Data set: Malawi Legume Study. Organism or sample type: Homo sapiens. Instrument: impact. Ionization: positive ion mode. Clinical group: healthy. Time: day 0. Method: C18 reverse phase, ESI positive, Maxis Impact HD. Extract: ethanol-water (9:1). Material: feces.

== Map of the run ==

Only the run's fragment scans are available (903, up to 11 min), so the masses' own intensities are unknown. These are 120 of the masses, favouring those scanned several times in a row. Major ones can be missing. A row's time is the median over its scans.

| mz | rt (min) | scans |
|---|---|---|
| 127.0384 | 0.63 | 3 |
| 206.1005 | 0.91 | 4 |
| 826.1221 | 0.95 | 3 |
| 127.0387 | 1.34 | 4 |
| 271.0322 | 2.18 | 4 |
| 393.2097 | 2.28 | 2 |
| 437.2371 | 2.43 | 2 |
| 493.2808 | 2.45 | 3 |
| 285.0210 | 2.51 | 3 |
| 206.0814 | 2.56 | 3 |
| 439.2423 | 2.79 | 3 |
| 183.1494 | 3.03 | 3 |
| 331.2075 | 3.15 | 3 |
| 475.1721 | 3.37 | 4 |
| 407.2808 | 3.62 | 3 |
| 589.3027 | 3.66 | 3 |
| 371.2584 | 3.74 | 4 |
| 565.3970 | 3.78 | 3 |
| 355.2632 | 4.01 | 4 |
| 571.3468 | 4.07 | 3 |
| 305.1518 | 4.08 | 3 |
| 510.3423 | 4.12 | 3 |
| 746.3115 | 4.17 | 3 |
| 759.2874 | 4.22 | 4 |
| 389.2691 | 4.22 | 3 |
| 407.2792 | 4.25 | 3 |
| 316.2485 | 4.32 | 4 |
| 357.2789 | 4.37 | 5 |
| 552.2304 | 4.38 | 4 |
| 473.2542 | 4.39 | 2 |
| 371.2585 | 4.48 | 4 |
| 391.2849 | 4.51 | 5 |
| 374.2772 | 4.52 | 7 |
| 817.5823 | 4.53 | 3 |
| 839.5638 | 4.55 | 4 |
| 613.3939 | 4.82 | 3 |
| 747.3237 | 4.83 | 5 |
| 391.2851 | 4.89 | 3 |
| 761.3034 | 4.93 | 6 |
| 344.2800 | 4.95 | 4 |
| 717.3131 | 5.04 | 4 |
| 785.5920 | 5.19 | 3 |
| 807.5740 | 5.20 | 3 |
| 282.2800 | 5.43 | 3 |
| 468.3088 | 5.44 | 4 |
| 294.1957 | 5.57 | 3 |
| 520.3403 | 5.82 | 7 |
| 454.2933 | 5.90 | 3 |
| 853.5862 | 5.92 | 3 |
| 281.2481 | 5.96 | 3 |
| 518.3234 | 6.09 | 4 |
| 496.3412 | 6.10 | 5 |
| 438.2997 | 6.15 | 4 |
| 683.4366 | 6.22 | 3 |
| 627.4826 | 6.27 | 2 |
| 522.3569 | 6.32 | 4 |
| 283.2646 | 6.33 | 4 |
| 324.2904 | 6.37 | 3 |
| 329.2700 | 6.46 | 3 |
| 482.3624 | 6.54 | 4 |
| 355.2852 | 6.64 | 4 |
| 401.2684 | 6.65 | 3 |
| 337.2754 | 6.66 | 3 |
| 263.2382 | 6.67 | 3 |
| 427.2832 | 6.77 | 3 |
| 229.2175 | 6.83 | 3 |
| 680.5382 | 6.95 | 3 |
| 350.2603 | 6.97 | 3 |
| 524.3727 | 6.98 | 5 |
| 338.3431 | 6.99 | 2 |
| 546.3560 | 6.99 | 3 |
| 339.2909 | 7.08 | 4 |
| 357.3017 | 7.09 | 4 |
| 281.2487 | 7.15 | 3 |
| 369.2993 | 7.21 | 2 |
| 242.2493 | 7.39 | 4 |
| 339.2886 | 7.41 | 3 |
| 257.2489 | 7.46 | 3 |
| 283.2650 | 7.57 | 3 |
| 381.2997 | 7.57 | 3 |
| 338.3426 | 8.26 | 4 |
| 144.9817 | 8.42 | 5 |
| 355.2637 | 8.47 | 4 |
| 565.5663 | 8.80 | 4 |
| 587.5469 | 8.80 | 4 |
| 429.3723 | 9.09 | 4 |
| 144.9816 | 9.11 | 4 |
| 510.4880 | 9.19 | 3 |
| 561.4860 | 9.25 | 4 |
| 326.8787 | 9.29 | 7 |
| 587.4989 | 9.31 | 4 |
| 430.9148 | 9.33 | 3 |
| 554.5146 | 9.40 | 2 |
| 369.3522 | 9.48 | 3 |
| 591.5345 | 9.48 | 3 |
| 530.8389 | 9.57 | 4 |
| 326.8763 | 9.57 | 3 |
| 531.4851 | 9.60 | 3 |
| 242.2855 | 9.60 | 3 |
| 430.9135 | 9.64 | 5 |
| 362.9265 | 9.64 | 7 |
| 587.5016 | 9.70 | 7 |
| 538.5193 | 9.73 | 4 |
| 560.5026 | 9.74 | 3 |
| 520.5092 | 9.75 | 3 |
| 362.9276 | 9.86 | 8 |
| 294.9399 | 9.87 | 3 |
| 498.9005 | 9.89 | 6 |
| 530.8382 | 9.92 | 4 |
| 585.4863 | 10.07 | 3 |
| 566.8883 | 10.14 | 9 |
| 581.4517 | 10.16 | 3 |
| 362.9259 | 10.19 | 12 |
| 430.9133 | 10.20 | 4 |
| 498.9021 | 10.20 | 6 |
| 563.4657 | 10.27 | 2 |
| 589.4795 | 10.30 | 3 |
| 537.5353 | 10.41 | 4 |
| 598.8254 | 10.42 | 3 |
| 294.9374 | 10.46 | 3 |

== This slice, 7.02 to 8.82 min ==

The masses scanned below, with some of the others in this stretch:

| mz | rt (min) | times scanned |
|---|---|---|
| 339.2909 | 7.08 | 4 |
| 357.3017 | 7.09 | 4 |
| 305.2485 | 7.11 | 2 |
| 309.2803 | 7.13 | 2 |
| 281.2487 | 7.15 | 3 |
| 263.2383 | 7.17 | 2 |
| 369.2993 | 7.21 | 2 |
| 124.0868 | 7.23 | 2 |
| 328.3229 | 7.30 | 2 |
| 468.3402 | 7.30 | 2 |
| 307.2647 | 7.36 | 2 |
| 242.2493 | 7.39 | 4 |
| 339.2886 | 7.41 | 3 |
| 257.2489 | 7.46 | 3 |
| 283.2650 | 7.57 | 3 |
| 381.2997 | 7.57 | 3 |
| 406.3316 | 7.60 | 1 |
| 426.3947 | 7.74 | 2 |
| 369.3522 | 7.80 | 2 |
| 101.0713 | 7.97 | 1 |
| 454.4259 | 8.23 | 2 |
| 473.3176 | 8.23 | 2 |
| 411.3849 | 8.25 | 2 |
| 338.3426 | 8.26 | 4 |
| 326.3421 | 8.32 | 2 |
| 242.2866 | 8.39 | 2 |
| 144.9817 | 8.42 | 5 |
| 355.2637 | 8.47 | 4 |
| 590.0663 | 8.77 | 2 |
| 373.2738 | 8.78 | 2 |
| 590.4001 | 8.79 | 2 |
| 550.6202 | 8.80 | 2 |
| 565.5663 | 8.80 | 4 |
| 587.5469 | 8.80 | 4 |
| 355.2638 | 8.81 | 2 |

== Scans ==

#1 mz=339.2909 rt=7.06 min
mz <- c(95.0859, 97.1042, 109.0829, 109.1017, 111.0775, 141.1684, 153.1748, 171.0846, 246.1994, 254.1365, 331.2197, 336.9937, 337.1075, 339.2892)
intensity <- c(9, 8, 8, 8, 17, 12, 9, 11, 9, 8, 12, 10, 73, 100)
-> Composition C21H39O3+; not identified further. This scan alone may not settle the call. Much of the strong signal is not assigned to this ion.

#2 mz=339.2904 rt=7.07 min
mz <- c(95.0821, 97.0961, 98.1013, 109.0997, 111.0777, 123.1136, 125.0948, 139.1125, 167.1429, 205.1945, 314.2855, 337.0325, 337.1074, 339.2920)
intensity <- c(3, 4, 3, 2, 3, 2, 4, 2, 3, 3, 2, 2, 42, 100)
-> Composition C21H39O3+; not identified further. This scan alone may not settle the call.

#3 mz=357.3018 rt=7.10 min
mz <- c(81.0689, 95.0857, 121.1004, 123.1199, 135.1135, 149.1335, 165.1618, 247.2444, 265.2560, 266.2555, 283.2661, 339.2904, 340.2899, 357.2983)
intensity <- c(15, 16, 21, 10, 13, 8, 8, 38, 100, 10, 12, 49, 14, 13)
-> Composition C21H41O4+; not identified further. This scan alone may not settle the call.

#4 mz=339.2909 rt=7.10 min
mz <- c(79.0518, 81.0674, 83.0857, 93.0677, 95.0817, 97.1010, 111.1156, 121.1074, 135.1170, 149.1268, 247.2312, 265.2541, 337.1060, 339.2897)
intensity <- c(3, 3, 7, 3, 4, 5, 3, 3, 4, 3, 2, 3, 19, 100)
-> Composition C21H39O3+; not identified further.

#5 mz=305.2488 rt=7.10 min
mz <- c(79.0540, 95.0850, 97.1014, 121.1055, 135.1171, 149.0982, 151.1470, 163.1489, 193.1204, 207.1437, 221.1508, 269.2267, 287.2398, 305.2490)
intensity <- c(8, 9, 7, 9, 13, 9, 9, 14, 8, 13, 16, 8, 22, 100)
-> Composition C20H33O2+; not identified further.

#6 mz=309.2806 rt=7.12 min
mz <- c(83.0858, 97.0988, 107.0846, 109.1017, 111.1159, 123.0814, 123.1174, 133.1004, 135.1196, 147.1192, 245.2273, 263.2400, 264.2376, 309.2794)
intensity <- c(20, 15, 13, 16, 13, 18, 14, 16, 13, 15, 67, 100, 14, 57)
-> Composition C20H37O2+; not identified further.

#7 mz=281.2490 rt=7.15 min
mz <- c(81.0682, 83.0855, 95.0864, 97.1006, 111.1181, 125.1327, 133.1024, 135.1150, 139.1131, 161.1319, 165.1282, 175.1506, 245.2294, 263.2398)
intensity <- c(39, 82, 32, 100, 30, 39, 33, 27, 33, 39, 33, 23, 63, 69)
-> Composition C18H33O2+; not identified further. This scan alone may not settle the call.
Annotated peaks:
  m/z 165.1282 C11H17O+ (C7H16O lost)
  m/z 133.1024 C10H13+
  m/z 125.1327 C9H17+ (C9H16O2 lost)
  m/z 111.1181 C8H15+ (C10H18O2 lost)
  m/z 97.1006 C7H13+ (C11H20O2 lost)
  m/z 95.0864 C7H11+ (C11H22O2 lost)
  m/z 83.0855 C6H11+ (C12H22O2 lost)

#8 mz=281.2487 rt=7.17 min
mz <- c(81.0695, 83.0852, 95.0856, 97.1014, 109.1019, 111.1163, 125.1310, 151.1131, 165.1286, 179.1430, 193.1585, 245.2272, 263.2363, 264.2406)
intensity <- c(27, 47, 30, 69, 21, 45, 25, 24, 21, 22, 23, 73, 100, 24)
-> Likely formula C18H32O2 ([M+H]+, ion C18H33O2+). Likely class: Fatty Acyls.
Annotated peaks:
  m/z 263.2363 C18H31O+ (H2O lost)
  m/z 245.2272 C18H29+ (2 H2O lost)
  m/z 193.1585 C13H21O+ (C5H12O lost)
  m/z 179.1430 C12H19O+ (C6H14O lost)
  m/z 165.1286 C11H17O+ (C7H16O lost)
  m/z 111.1163 C8H15+ (C10H18O2 lost)
  m/z 109.1019 C8H13+ (C10H20O2 lost)
  m/z 97.1014 C7H13+ (C11H20O2 lost)
  m/z 95.0856 C7H11+ (C11H22O2 lost)
  m/z 83.0852 C6H11+ (C12H22O2 lost)
  m/z 81.0695 C6H9+

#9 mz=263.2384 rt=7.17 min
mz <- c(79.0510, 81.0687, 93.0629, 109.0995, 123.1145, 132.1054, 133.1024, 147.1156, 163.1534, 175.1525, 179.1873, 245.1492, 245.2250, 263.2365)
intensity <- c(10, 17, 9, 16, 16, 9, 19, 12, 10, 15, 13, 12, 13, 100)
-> Appears at about the same time as scan 8, and the two masses fit one molecule, C18H32O2, as [M+H]+ there and [M+H-H2O]+ here. So this ion is probably C18H31O+.

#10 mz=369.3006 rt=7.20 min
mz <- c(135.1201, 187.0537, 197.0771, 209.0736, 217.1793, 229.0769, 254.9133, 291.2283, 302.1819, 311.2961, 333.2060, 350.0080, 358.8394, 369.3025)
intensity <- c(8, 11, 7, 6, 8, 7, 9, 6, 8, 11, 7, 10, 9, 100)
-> Tentative composition C22H41O4+. This scan alone may not settle the call.

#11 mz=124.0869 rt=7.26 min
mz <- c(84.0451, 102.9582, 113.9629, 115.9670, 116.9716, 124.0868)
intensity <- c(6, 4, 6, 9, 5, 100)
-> Tentative composition C6H10N3+.

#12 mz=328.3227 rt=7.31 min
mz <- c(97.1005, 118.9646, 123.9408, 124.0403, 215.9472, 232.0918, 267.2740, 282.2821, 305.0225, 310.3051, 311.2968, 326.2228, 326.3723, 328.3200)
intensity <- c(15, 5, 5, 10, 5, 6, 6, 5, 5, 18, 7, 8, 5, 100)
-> Composition C20H42NO2+; not identified further.

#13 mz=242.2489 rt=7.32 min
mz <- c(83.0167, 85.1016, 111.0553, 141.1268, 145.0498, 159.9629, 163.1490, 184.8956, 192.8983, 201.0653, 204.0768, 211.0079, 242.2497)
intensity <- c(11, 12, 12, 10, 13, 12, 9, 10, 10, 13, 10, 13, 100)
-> Tentative composition C15H32NO+. This scan alone may not settle the call.

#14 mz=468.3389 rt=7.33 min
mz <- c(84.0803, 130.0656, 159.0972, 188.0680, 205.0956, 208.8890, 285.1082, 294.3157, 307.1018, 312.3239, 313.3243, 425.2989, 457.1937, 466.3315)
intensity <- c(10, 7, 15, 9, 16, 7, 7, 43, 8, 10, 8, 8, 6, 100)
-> Small ions: 130.0656 C9H8N+, 84.0803 C5H10N+.

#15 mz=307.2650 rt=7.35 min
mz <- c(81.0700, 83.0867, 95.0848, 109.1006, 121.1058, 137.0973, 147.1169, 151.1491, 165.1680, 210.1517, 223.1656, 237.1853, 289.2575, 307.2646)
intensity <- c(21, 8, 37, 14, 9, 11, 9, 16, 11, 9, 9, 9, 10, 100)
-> Composition C20H35O2+; not identified further.

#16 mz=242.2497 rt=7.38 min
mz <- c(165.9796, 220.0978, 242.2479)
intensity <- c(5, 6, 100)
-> Tentative composition C15H32NO+. This scan alone may not settle the call.

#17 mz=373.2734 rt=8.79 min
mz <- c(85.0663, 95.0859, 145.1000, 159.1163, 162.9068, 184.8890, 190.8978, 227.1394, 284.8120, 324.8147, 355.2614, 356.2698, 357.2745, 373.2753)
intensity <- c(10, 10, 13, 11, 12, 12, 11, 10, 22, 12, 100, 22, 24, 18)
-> Composition C24H37O3+; not identified further.
Annotated peaks:
  m/z 373.2753 C24H37O3+ (precursor)
  m/z 356.2698 C24H36O2+•
  m/z 355.2614 C24H35O2+ (H2O lost)
  m/z 159.1163 C12H15+
  m/z 145.1000 C11H13+
  m/z 95.0859 C7H11+

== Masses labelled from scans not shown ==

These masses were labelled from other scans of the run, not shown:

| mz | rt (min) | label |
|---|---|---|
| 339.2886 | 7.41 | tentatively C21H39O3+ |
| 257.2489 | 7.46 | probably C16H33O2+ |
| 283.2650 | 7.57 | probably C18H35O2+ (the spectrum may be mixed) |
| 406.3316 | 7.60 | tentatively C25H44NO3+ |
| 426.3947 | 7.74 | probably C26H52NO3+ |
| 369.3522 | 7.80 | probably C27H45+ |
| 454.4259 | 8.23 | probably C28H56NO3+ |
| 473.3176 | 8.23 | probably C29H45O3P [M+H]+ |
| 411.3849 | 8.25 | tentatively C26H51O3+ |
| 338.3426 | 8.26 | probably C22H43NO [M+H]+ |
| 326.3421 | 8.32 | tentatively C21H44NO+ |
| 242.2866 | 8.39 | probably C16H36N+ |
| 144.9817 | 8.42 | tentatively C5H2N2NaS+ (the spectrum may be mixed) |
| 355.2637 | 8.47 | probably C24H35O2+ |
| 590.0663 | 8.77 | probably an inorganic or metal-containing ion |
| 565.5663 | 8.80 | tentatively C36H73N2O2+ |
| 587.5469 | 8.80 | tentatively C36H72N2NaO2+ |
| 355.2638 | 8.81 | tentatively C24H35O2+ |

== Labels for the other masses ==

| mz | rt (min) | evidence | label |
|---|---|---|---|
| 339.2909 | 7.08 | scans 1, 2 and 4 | probably C21H39O3+ (the spectrum may be mixed) |
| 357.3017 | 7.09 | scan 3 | probably C21H41O4+ |
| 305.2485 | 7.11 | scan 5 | probably C20H33O2+ |
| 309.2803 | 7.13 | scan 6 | probably C20H37O2+ |
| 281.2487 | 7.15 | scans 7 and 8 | probably C18H32O2 [M+H]+ |
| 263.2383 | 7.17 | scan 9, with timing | probably [M+H-H2O]+ of the molecule that gives 281.2487 (C18H32O2) |
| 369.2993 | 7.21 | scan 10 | tentatively C22H41O4+ |
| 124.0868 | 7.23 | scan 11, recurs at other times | tentatively C6H10N3+ (perhaps background, or a peak's tail) |
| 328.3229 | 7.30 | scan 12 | probably C20H42NO2+ |
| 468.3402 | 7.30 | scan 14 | unknown |
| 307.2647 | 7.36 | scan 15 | probably C20H35O2+ |
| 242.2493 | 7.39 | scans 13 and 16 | tentatively C15H32NO+ |
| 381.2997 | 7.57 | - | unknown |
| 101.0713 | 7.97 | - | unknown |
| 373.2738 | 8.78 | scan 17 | C24H37O3+ |
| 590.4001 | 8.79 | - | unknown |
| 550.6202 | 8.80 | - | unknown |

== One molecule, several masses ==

- At 7.15 min, 2 masses probably come from one molecule, C18H32O2: 281.2487 [M+H]+ and 263.2383 [M+H-H2O]+.